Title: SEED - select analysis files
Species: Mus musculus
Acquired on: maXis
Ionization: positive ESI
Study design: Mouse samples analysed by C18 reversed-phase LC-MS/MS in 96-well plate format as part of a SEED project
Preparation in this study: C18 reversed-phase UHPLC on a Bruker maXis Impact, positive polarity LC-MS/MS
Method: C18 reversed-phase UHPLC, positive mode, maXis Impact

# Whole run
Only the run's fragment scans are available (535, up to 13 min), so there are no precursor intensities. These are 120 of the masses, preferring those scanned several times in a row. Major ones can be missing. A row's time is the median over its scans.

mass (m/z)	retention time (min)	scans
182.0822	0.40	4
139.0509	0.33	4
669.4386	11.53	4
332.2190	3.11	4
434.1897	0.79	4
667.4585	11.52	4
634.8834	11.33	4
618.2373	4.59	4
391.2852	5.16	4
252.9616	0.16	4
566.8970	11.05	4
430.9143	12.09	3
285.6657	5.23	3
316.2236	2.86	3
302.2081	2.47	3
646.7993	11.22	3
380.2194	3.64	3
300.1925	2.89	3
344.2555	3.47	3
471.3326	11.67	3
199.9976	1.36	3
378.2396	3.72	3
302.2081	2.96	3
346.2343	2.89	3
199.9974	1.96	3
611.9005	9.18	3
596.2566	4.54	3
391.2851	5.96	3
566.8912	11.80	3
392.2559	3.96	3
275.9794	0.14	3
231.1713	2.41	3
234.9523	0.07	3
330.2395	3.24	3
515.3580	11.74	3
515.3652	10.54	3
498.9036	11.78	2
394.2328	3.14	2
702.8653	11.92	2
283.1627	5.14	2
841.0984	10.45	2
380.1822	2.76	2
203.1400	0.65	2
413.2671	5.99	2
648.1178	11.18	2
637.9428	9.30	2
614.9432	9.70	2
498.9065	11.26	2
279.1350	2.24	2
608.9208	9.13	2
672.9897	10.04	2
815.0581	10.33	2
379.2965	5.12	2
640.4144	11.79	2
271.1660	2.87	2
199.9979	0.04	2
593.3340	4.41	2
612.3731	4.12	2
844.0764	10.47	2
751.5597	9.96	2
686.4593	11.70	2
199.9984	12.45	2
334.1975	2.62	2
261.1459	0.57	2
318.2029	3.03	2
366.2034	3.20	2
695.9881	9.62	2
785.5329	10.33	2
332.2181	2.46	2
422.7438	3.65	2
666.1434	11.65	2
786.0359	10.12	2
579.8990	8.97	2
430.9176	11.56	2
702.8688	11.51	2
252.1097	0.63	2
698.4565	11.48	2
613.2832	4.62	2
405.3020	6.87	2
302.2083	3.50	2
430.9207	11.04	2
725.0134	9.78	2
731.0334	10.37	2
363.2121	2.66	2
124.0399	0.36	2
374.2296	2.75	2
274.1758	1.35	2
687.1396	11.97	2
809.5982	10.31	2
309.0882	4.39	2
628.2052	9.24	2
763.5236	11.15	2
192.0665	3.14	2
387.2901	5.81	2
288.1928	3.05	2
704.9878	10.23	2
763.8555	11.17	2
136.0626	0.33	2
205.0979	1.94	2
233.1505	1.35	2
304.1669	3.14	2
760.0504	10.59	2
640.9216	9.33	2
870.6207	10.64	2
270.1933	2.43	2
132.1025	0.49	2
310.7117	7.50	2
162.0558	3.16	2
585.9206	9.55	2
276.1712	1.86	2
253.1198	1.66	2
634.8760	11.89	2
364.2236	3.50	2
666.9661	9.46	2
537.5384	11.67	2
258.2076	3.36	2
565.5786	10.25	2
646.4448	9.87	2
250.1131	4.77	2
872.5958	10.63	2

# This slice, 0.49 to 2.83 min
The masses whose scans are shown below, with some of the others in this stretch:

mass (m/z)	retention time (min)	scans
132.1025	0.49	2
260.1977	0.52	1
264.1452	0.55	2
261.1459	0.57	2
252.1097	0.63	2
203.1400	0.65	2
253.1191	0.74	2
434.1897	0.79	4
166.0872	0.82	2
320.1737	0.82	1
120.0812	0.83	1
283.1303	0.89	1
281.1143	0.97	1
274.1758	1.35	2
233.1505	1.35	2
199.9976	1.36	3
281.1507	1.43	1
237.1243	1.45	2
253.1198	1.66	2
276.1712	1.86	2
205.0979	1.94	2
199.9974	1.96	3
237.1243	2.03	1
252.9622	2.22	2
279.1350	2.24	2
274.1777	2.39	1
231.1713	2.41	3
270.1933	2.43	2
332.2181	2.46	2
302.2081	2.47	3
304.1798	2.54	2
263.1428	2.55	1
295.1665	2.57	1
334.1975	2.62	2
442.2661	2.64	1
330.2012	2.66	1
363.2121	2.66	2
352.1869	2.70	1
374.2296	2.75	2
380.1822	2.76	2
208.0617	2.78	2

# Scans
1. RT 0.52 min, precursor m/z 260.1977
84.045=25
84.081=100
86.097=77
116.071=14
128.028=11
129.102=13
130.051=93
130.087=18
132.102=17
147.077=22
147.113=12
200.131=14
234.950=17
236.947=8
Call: Ion C12H26N3O3+, likely [M+H]+ of C12H25N3O3; structure open. Confidence 0.95.
Fragment ions:
- 147.113 = C6H15N2O2+ (loss of C6H11NO)
- 147.077 = C5H11N2O3+ (loss of C7H15N)
- 132.102 = C6H14NO2+ (loss of C6H12N2O)
- 130.087 = C6H12NO2+ (loss of C6H14N2O)
- 130.051 = C5H8NO3+ (loss of C7H18N2)
- 129.102 = C6H13N2O+ (loss of C6H13NO2)
- 116.071 = C5H10NO2+ (loss of C7H16N2O)
- 86.097 = C5H12N+ (loss of C7H14N2O3)
- 84.081 = C5H10N+ (loss of C7H16N2O3)
- 84.045 = C4H6NO+ (loss of C8H20N2O2)
Possible structures for C12H25N3O3 [M+H]+ (probability):
- 9% Lysyl-Isoleucine, CCC(C)C(NC(=O)C(N)CCCCN)C(=O)O
- 5% isoleucyl-lysine, CCC(C)C(N)C(=O)NC(CCCCN)C(=O)O
- 5% H-Lys-Leu-OH, CC(C)CC(NC(=O)C(N)CCCCN)C(=O)O
- 3% 6-amino-2-(2-aminohexanoylamino)hexanoic acid, CCCCC(N)C(=O)NC(CCCCN)C(=O)O
- 78% not listed

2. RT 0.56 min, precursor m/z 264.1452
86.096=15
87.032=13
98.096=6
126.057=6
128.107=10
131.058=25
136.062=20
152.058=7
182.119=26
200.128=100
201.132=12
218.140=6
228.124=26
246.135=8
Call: Ion C11H22NO6+, likely [M+H]+ of C11H21NO6; structure open. Confidence 0.97.
Fragment ions:
- 246.135 = C11H20NO5+ (loss of H2O)
- 228.124 = C11H18NO4+ (loss of 2 H2O)
- 218.140 = C10H20NO4+ (loss of CH2O2)
- 200.128 = C10H18NO3+ (loss of CH2O2 + H2O)
- 182.119 = C10H16NO2+
- 136.062 = C4H10NO4+ (loss of C7H12O2)
- 128.107 = C7H14NO+ (loss of C4H8O5)
- 98.096 = C6H12N+ (loss of C5H10O6)
- 86.096 = C5H12N+ (loss of C6H10O6)
Possible structures for C11H21NO6 [M+H]+ (probability):
- 19% CC(C)CC(NCC(=O)C(O)C(O)CO)C(=O)O
- 16% CC(C)CC(NCC1(O)OCC(O)C1O)C(=O)O (in silico)
- 65% not listed

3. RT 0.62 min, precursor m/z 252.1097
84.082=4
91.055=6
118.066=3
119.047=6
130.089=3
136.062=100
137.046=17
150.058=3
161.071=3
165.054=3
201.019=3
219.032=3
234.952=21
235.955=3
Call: Likely Deoxyadenosine, Nc1ncnc2c1ncn2C1CC(O)C(CO)O1 (C10H13N5O3, [M+H]+). This scan alone may not settle the call. Confidence 0.73.
Fragment ions:
- 137.046 = C5H5N4O+ (loss of C5H9NO2)
- 136.062 = C5H6N5+ protonated adenine
- 91.055 = C7H7+ (loss of C3H7N5O3)
- 84.082 = C5H10N+ (loss of C5H4N4O3)
Possible structures for C10H13N5O3 [M+H]+ (probability):
- 73% Deoxyadenosine, Nc1ncnc2c1ncn2C1CC(O)C(CO)O1
- 27% not listed

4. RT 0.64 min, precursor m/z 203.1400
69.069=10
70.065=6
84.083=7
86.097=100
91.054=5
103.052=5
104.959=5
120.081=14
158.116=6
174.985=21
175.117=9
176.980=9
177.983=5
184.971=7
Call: Ion C9H19N2O3+, likely [M+H]+ of C9H18N2O3; structure open. Confidence 0.80.
Fragment ions:
- 120.081 = C8H10N+
- 91.054 = C7H7+
- 86.097 = C5H12N+ (loss of C4H7NO3)
- 84.083 = C5H10N+ (loss of C4H9NO3)
- 70.065 = C4H8N+ (loss of C5H11NO3)
- 69.069 = C5H9+ (loss of C4H10N2O3)

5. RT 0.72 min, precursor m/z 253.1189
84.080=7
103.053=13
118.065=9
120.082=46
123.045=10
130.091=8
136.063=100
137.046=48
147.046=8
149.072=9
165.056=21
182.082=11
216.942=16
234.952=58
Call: Ion formula C12H17N2O4+; adduct and structure open. This scan alone may not settle the call. Confidence 0.92.
Fragment ions:
- 182.082 = C9H12NO3+ (loss of C3H5NO)
- 165.056 = C9H9O3+ (loss of C3H8N2O)
- 149.072 = C8H9N2O+ (loss of C4H8O3)
- 147.046 = C9H7O2+ (loss of C3H10N2O2)
- 123.045 = C7H7O2+ (loss of C5H10N2O2)
- 120.082 = C8H10N+ (loss of C4H7NO4)
- 118.065 = C8H8N+ (loss of C4H9NO4)
- 103.053 = C8H7+ (loss of C4H10N2O4)
- 84.080 = C5H10N+ (loss of C7H7NO4)
Possible structures for C12H16N2O4 [M+H]+ (probability):
- 9% H-Phe-Ser-OH, NC(Cc1ccccc1)C(=O)NC(CO)C(=O)O
- 3% CC(N)C(=O)NC(Cc1ccc(O)cc1)C(=O)O
- 88% not listed

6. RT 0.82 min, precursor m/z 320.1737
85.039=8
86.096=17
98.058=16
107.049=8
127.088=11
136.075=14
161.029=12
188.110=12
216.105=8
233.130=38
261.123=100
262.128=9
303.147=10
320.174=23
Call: Tentatively N=C(N)NCCCC1NC(=O)C(Cc2ccc(O)cc2)NC1=O or a related isomer (C15H21N5O3, [M+H]+). Confidence 0.67.
Fragment ions:
- 320.174 = C15H22N5O3+ precursor
- 303.147 = C15H19N4O3+ (loss of NH3)
- 233.130 = C13H17N2O2+ (loss of C2H5N3O)
- 127.088 = C6H11N2O+ (loss of C9H11N3O2)
- 107.049 = C7H7O+
- 86.096 = C5H12N+

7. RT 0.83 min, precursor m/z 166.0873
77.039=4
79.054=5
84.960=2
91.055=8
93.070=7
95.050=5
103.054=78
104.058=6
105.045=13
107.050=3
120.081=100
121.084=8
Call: C9H11NO2, seen as [M+H]+. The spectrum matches Phenylalanine, NC(Cc1ccccc1)C(=O)O (MSI level 2).
Fragment ions:
- 120.081 = C8H10N+ phenylalanine immonium
- 103.054 = C8H7+ (loss of CH5NO2)
- 95.050 = C6H7O+ (loss of C3H5NO)
- 93.070 = C7H9+ (loss of C2H3NO2)
- 91.055 = C7H7+ benzyl/tropylium
- 79.054 = C6H7+ (loss of C3H5NO2)

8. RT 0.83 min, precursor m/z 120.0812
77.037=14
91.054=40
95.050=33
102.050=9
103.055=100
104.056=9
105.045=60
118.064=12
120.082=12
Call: Ion formula C8H10N+; adduct and structure open. This scan alone may not settle the call. Confidence 0.95.
Fragment ions:
- 120.082 = C8H10N+ precursor
- 103.055 = C8H7+ (loss of NH3)
- 91.054 = C7H7+ (loss of CH3N)

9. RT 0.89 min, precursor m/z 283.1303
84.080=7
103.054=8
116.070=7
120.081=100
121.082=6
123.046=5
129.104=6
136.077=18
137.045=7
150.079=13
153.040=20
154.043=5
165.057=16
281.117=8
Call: Ion C13H19N2O5+, likely [M+H]+ of C13H18N2O5; structure open. Confidence 0.92.
Fragment ions:
- 165.057 = C9H9O3+ (loss of C4H10N2O2)
- 137.045 = C4H9O5+ (loss of C9H10N2)
- 136.077 = C8H10NO+ (loss of C5H9NO4)
- 129.104 = C6H13N2O+ (loss of C7H6O4)
- 123.046 = C7H7O2+ (loss of C6H12N2O3)
- 120.081 = C8H10N+ (loss of C5H9NO5)
- 116.070 = C5H10NO2+ (loss of C8H9NO3)
- 103.054 = C8H7+ (loss of C5H12N2O5)
- 84.080 = C5H10N+ (loss of C8H9NO5)
Possible structures for C13H18N2O5 [M+H]+ (probability):
- 11% Thr-Tyr, CC(O)C(N)C(=O)NC(Cc1ccc(O)cc1)C(=O)O
- 89% not listed

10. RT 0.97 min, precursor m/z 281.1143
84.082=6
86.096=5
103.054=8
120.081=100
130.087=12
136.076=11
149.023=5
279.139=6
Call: Ion C13H17N2O5+, likely [M+H]+ of C13H16N2O5; structure open. Confidence 0.98. Likely class: Carboxylic acids and derivatives.
Fragment ions:
- 149.023 = C8H5O3+ (loss of C5H12N2O2)
- 136.076 = C8H10NO+ (loss of C5H7NO4)
- 130.087 = C6H12NO2+ (loss of C7H5NO3)
- 120.081 = C8H10N+ (loss of C5H7NO5)
- 103.054 = C8H7+ (loss of C5H10N2O5)
- 86.096 = C5H12N+ (loss of C8H5NO5)
- 84.082 = C5H10N+ (loss of C8H7NO5)
Possible structures for C13H16N2O5 [M+H]+ (probability):
- 56% H-phe-asp-oh, NC(Cc1ccccc1)C(=O)NC(CC(=O)O)C(=O)O
- 44% not listed

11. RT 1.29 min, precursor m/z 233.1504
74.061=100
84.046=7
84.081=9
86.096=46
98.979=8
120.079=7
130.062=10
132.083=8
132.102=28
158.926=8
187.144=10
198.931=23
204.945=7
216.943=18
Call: Ion C10H21N2O4+, likely [M+H]+ of C10H20N2O4; structure open. Confidence 0.98.
Fragment ions:
- 187.144 = C9H19N2O2+ (loss of CH2O2)
- 132.102 = C6H14NO2+ (loss of C4H7NO2)
- 132.083 = C9H10N+
- 86.096 = C5H12N+ (loss of C5H9NO4)
- 84.081 = C5H10N+ (loss of C5H11NO4)
- 84.046 = C4H6NO+ (loss of C6H15NO3)
- 74.061 = C3H8NO+ (loss of C7H13NO3)

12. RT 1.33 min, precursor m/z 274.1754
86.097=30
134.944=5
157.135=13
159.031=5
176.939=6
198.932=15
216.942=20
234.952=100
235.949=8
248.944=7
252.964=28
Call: By mass alone: 157.135 C8H17N2O+, 86.097 C5H12N+. Commonly read as 86.097 (leucine or isoleucine immonium), though other structures fit.

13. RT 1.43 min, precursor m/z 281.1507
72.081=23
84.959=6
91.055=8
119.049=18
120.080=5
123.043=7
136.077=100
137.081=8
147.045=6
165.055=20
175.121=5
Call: Ion C14H21N2O4+, likely [M+H]+ of C14H20N2O4; structure open. Confidence 0.99. Likely class: Carboxylic acids and derivatives.
Fragment ions:
- 165.055 = C9H9O3+ (loss of C5H12N2O)
- 147.045 = C9H7O2+ (loss of C5H14N2O2)
- 136.077 = C8H10NO+ (loss of C6H11NO3)
- 123.043 = C7H7O2+ (loss of C7H14N2O2)
- 120.080 = C8H10N+ (loss of C6H11NO4)
- 119.049 = C8H7O+ (loss of C6H14N2O3)
- 91.055 = C7H7+ (loss of C7H14N2O4)
- 72.081 = C4H10N+
Possible structures for C14H20N2O4 [M+H]+ (probability):
- 11% CCCC(N)C(=O)NC(Cc1ccc(O)cc1)C(=O)O
- 5% Tyrosyl-Valine, CC(C)C(NC(=O)C(N)Cc1ccc(O)cc1)C(=O)O
- 3% CCC(CN)C(=O)NC(Cc1ccc(O)cc1)C(=O)O
- 81% not listed

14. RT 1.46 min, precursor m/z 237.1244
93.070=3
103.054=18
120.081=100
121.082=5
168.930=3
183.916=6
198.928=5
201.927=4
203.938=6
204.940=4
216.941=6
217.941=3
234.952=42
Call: Ion C12H17N2O3+, likely [M+H]+ of C12H16N2O3; structure open. Confidence 0.97.
Fragment ions:
- 120.081 = C8H10N+ (loss of C4H7NO3)
- 103.054 = C8H7+ (loss of C4H10N2O3)

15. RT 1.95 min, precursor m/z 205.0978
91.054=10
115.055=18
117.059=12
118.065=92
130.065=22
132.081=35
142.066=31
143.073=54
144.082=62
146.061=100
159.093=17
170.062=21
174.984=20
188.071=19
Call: Ion C11H13N2O2+, likely [M+H]+ of C11H12N2O2; structure open. Confidence 0.81.
Fragment ions:
- 188.071 = C11H10NO2+ (loss of NH3)
- 170.062 = C11H8NO+ (loss of H2O + NH3)
- 159.093 = C10H11N2+ (loss of CH2O2)
- 146.061 = C9H8NO+ (loss of C2H5NO)
- 144.082 = C10H10N+ (loss of CH3NO2)
- 142.066 = C10H8N+ (loss of CH5NO2)
- 132.081 = C9H10N+ (loss of C2H3NO2)
- 130.065 = C9H8N+ (loss of C2H5NO2)
- 118.065 = C8H8N+ (loss of C3H5NO2)
- 115.055 = C9H7+ (loss of C2H6N2O2)
- 91.054 = C7H7+ (loss of C4H6N2O2)
Possible structures for C11H12N2O2 [M+H]+ (probability):
- 22% Tryptophan, NC(Cc1c[nH]c2ccccc12)C(=O)O
- 78% not listed

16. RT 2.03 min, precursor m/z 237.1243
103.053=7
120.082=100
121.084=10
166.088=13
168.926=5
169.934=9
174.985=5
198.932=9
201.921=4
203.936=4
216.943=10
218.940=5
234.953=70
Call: Ion C12H17N2O3+, likely [M+H]+ of C12H16N2O3; structure open. Confidence 0.97. Likely class: Carboxylic acids and derivatives.
Fragment ions:
- 166.088 = C9H12NO2+ (loss of C3H5NO)
- 120.082 = C8H10N+ (loss of C4H7NO3)
- 103.053 = C8H7+ (loss of C4H10N2O3)

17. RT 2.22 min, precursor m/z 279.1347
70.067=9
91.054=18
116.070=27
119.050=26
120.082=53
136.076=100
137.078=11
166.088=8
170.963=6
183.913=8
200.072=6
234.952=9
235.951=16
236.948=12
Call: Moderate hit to tyrosyl-proline, NC(Cc1ccc(O)cc1)C(=O)N1CCCC1C(=O)O; C14H18N2O4 as [M+H]+. The formula is firmer than the structure.
Fragment ions:
- 136.076 = C8H10NO+ (loss of C6H9NO3)
- 120.082 = C8H10N+ (loss of C6H9NO4)
- 119.050 = C8H7O+ (loss of C6H12N2O3)
- 116.070 = C5H10NO2+ (loss of C9H9NO2)
- 91.054 = C7H7+ (loss of C7H12N2O4)
- 70.067 = C4H8N+

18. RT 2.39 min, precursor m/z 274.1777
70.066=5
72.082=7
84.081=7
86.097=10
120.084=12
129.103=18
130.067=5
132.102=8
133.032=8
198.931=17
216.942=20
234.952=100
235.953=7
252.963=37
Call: Ion formula probably C12H24N3O4+. This spectrum alone may not be enough to confirm it. Much of the strong signal is not assigned to this ion.

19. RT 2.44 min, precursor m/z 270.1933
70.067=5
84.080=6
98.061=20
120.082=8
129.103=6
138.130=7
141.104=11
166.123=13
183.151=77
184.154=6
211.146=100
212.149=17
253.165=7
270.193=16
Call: Ion C12H24N5O2+, likely [M+H]+ of C12H23N5O2; structure open. Confidence 0.96.
Fragment ions:
- 270.193 = C12H24N5O2+ precursor
- 211.146 = C11H19N2O2+ (loss of CH5N3)
- 183.151 = C10H19N2O+ (loss of C2H5N3O)
- 166.123 = C10H16NO+ (loss of C2H8N4O)
- 141.104 = C7H13N2O+ (loss of C5H11N3O)
- 138.130 = C9H16N+ (loss of C3H8N4O2)
- 129.103 = C6H13N2O+ (loss of C6H11N3O)
- 120.082 = C8H10N+ (loss of C4H14N4O2)
- 98.061 = C5H8NO+ (loss of C7H16N4O)
- 84.080 = C5H10N+ (loss of C7H14N4O2)
- 70.067 = C4H8N+
Possible structures for C12H23N5O2 [M+H]+ (probability):
- 44% cyclo(L-Leu-Arg), CC(C)CC1NC(=O)C(CCCNC(=N)N)NC1=O
- 7% CCC(C)C1NC(=O)C(CCCNC(=N)N)NC1=O (in silico)
- 49% not listed

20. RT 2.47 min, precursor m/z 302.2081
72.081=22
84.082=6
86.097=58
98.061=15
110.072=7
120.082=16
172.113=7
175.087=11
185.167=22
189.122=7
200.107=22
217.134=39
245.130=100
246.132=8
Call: Ion formula probably C14H28N3O4+. Confidence 0.65.
Fragment ions:
- 217.134 = C13H17N2O+
- 185.167 = C10H21N2O+ (loss of C4H7NO3)
- 172.113 = C12H14N+
- 120.082 = C8H10N+
- 110.072 = C5H8N3+ (loss of C9H20O4)
- 98.061 = C5H8NO+
- 86.097 = C5H12N+
- 84.082 = C5H10N+
- 72.081 = C4H10N+

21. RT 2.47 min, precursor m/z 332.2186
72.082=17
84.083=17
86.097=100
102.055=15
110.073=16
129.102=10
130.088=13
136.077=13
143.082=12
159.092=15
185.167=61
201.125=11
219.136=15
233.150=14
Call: Ion C15H30N3O5+, likely [M+H]+ of C15H29N3O5; structure open. Confidence 0.96.
Fragment ions:
- 233.150 = C10H21N2O4+ (loss of C5H9NO)
- 219.136 = C9H19N2O4+ (loss of C6H11NO)
- 201.125 = C9H17N2O3+ (loss of C6H13NO2)
- 185.167 = C10H21N2O+ (loss of C5H9NO4)
- 159.092 = C10H11N2+
- 143.082 = C6H11N2O2+ (loss of C9H19NO3)
- 136.077 = C8H10NO+
- 130.088 = C6H12NO2+
- 129.102 = C6H13N2O+
- 102.055 = C4H8NO2+
- 86.097 = C5H12N+
- 72.082 = C4H10N+

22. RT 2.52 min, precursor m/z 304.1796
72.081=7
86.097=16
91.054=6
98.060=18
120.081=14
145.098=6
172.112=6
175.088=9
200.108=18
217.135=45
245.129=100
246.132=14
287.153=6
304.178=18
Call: [M+H]+ of C15H21N5O2; probably N=C(N)NCCCC1NC(=O)C(Cc2ccccc2)NC1=O or a near isomer. Confidence 0.74.
Fragment ions:
- 304.178 = C15H22N5O2+ precursor
- 287.153 = C15H19N4O2+ (loss of NH3)
- 245.129 = C14H17N2O2+ (loss of CH5N3)
- 217.135 = C13H17N2O+ (loss of C2H5N3O)
- 200.108 = C13H14NO+ (loss of C2H8N4O)
- 175.088 = C10H11N2O+ (loss of C5H11N3O)
- 172.112 = C12H14N+ (loss of C3H8N4O2)
- 145.098 = C6H13N2O2+ (loss of C9H9N3)
- 120.081 = C8H10N+ (loss of C7H12N4O2)
- 98.060 = C5H8NO+
- 91.054 = C7H7+
- 86.097 = C5H12N+
- 72.081 = C4H10N+

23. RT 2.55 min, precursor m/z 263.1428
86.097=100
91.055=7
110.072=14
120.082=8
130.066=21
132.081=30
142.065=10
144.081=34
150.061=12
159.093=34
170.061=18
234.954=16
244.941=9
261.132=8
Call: Tentatively H-Ile-Met-OH, CCC(C)C(N)C(=O)NC(CCSC)C(=O)O or a related isomer (C11H22N2O3S, [M+H]+). Confidence 0.53. Likely class: Carboxylic acids and derivatives.
Fragment ions:
- 159.093 = C10H11N2+
- 144.081 = C10H10N+
- 142.065 = C10H8N+
- 132.081 = C9H10N+
- 130.066 = C9H8N+
- 120.082 = C8H10N+
- 91.055 = C7H7+
- 86.097 = C5H12N+ (loss of C6H11NO3S)

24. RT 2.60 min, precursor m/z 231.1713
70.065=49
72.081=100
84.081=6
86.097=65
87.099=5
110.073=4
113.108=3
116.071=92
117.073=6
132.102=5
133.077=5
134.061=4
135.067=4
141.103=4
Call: Ion C11H23N2O3+, likely [M+H]+ of C11H22N2O3; structure open. Confidence 0.98. Likely class: Carboxylic acids and derivatives.
Fragment ions:
- 141.103 = C7H13N2O+ (loss of C4H10O2)
- 133.077 = C8H9N2+
- 132.102 = C6H14NO2+ (loss of C5H9NO)
- 116.071 = C5H10NO2+ (loss of C6H13NO)
- 86.097 = C5H12N+ (loss of C6H11NO3)
- 84.081 = C5H10N+ (loss of C6H13NO3)
- 72.081 = C4H10N+ (loss of C7H13NO3)
- 70.065 = C4H8N+ (loss of C7H15NO3)

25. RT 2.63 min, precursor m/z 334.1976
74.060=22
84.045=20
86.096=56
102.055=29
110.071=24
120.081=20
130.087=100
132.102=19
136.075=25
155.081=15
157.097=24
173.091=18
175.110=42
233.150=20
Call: Ion formula probably C14H28N3O6+. This ion alone may not settle the call. Confidence 0.69.
Fragment ions:
- 233.150 = C10H21N2O4+ (loss of C4H7NO2)
- 175.110 = C7H15N2O3+ (loss of C7H13NO3)
- 157.097 = C7H13N2O2+ (loss of C7H15NO4)
- 155.081 = C7H11N2O2+ (loss of C7H17NO4)
- 136.075 = C8H10NO+
- 132.102 = C6H14NO2+
- 130.087 = C6H12NO2+
- 120.081 = C8H10N+
- 110.071 = C5H8N3+
- 102.055 = C4H8NO2+
- 86.096 = C5H12N+
- 84.045 = C4H6NO+
- 74.060 = C3H8NO+

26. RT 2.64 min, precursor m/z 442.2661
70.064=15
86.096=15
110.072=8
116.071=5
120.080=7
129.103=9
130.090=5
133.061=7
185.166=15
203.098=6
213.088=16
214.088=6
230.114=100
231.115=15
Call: Ion C20H36N5O6+, likely [M+H]+ of C20H35N5O6; structure open. Confidence 0.88.
Fragment ions:
- 230.114 = C9H16N3O4+
- 214.088 = C13H12NO2+
- 213.088 = C9H13N2O4+
- 185.166 = C10H21N2O+
- 133.061 = C4H9N2O3+
- 129.103 = C6H13N2O+
- 120.080 = C8H10N+
- 116.071 = C5H10NO2+
- 110.072 = C5H8N3+
- 86.096 = C5H12N+
- 70.064 = C4H8N+

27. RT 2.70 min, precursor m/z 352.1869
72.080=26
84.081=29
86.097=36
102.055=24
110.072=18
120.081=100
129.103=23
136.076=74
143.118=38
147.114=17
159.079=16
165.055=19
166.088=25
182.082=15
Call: Ion C17H26N3O5+, likely [M+H]+ of C17H25N3O5; structure open. Confidence 0.94.
Fragment ions:
- 182.082 = C9H12NO3+ (loss of C8H14N2O2)
- 165.055 = C9H9O3+ (loss of C8H17N3O2)
- 147.114 = C6H15N2O2+
- 143.118 = C7H15N2O+
- 136.076 = C8H10NO+
- 129.103 = C6H13N2O+
- 120.081 = C8H10N+
- 110.072 = C5H8N3+
- 102.055 = C4H8NO2+
- 86.097 = C5H12N+
- 84.081 = C5H10N+
- 72.080 = C4H10N+
Possible structures for C17H25N3O5 [M+H]+ (probability):
- 8% Gly-Leu-Tyr, CC(C)CC(NC(=O)CN)C(=O)NC(Cc1ccc(O)cc1)C(=O)O
- 5% Leu-Gly-Tyr, CC(C)CC(N)C(=O)NCC(=O)NC(Cc1ccc(O)cc1)C(=O)O
- 87% not listed

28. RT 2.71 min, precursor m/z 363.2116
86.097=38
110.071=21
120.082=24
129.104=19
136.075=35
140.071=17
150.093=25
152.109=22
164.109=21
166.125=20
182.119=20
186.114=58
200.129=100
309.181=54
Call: Ion formula probably C16H31N2O7+. This scan alone may not settle the call. Confidence 0.55.
Fragment ions:
- 309.181 = C16H25N2O4+ (loss of 3 H2O)
- 200.129 = C10H18NO3+ (loss of C6H13NO4)
- 186.114 = C9H16NO3+ (loss of C7H15NO4)
- 182.119 = C10H16NO2+ (loss of C6H15NO5)
- 164.109 = C10H14NO+
- 152.109 = C9H14NO+
- 150.093 = C9H12NO+
- 140.071 = C7H10NO2+
- 136.075 = C8H10NO+
- 120.082 = C8H10N+
- 86.097 = C5H12N+

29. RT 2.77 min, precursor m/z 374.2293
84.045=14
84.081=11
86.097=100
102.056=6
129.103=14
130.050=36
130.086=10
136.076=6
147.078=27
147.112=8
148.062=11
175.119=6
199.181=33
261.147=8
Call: Tentatively Leu-Ile-Glu, CCC(C)C(NC(=O)C(N)CC(C)C)C(=O)NC(CCC(=O)O)C(=O)O or a related isomer (C17H31N3O6, [M+H]+). Confidence 0.51.
Fragment ions:
- 261.147 = C11H21N2O5+ (loss of C6H11NO)
- 199.181 = C11H23N2O+ (loss of C6H9NO5)
- 148.062 = C5H10NO4+
- 147.112 = C6H15N2O2+
- 136.076 = C8H10NO+
- 130.086 = C6H12NO2+
- 130.050 = C5H8NO3+
- 129.103 = C6H13N2O+
- 102.056 = C4H8NO2+
- 86.097 = C5H12N+
- 84.081 = C5H10N+
- 84.045 = C4H6NO+

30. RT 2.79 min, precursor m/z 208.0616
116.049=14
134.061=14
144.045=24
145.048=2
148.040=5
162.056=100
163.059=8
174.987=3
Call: Ion C10H10NO4+, likely [M+H]+ of C10H9NO4; structure open. Confidence 1.00.
Fragment ions:
- 162.056 = C9H8NO2+ (loss of CH2O2)
- 148.040 = C8H6NO2+ (loss of C2H4O2)
- 144.045 = C9H6NO+ (loss of CH2O2 + H2O)
- 134.061 = C8H8NO+ (loss of C2H2O3)
- 116.049 = C8H6N+ (loss of C2H4O4)
Possible structures for C10H9NO4 [M+H]+ (probability):
- 14% 2-(7-hydroxy-2-oxo-1,3-dihydroindol-3-yl)acetic acid, O=C(O)CC1C(=O)Nc2c(O)cccc21
- 5% 2-(6-hydroxy-2-oxo-1,3-dihydroindol-3-yl)acetic acid, O=C(O)CC1C(=O)Nc2cc(O)ccc21
- 3% 2-(5-hydroxy-2-oxo-1,3-dihydroindol-3-yl)acetic acid, O=C(O)CC1C(=O)Nc2ccc(O)cc21 (in silico)
- 78% not listed

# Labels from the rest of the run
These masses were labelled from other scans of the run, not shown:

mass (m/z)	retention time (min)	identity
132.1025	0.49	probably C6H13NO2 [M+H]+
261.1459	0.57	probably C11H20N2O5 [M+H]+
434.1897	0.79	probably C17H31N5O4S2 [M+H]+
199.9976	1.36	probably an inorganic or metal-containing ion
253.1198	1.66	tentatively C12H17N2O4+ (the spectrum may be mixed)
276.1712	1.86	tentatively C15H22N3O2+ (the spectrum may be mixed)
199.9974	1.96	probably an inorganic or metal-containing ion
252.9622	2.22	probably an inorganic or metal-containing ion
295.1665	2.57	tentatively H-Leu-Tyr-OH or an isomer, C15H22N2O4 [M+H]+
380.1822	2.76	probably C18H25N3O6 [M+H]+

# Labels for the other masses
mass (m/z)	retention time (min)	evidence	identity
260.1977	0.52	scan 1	probably C12H25N3O3 [M+H]+
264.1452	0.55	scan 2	probably C11H21NO6 [M+H]+
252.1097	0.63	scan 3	likely Deoxyadenosine, C10H13N5O3 [M+H]+
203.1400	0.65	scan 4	probably C9H18N2O3 [M+H]+
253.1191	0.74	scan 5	probably C12H17N2O4+
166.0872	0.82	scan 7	putatively Phenylalanine, C9H11NO2 [M+H]+
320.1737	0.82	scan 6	tentatively N=C(N)NCCCC1NC(=O)C(Cc2ccc(O)cc2)NC1=O or an isomer, C15H21N5O3 [M+H]+
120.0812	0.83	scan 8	probably C8H10N+
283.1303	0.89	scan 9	probably C13H18N2O5 [M+H]+
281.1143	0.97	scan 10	probably C13H16N2O5 [M+H]+
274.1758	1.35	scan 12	unknown
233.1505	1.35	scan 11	probably C10H20N2O4 [M+H]+
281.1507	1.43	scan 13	probably C14H20N2O4 [M+H]+
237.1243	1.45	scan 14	probably C12H16N2O3 [M+H]+
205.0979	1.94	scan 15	probably C11H12N2O2 [M+H]+
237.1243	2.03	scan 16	probably C12H16N2O3 [M+H]+
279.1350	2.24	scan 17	tentatively tyrosyl-proline or an isomer, C14H18N2O4 [M+H]+
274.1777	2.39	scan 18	tentatively C12H24N3O4+ (the spectrum may be mixed)
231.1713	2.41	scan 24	probably C11H22N2O3 [M+H]+
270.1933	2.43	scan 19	probably C12H23N5O2 [M+H]+
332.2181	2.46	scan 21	probably C15H29N3O5 [M+H]+
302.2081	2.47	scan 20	tentatively C14H28N3O4+
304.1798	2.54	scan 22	likely N=C(N)NCCCC1NC(=O)C(Cc2ccccc2)NC1=O or an isomer, C15H21N5O2 [M+H]+
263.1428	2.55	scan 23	tentatively H-Ile-Met-OH or an isomer, C11H22N2O3S [M+H]+
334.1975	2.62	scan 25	tentatively C14H28N3O6+
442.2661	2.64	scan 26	probably C20H35N5O6 [M+H]+
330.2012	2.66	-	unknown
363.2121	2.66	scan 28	tentatively C16H31N2O7+
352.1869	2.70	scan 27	probably C17H25N3O5 [M+H]+
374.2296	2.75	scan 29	tentatively Leu-Ile-Glu or an isomer, C17H31N3O6 [M+H]+
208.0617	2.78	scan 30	probably C10H9NO4 [M+H]+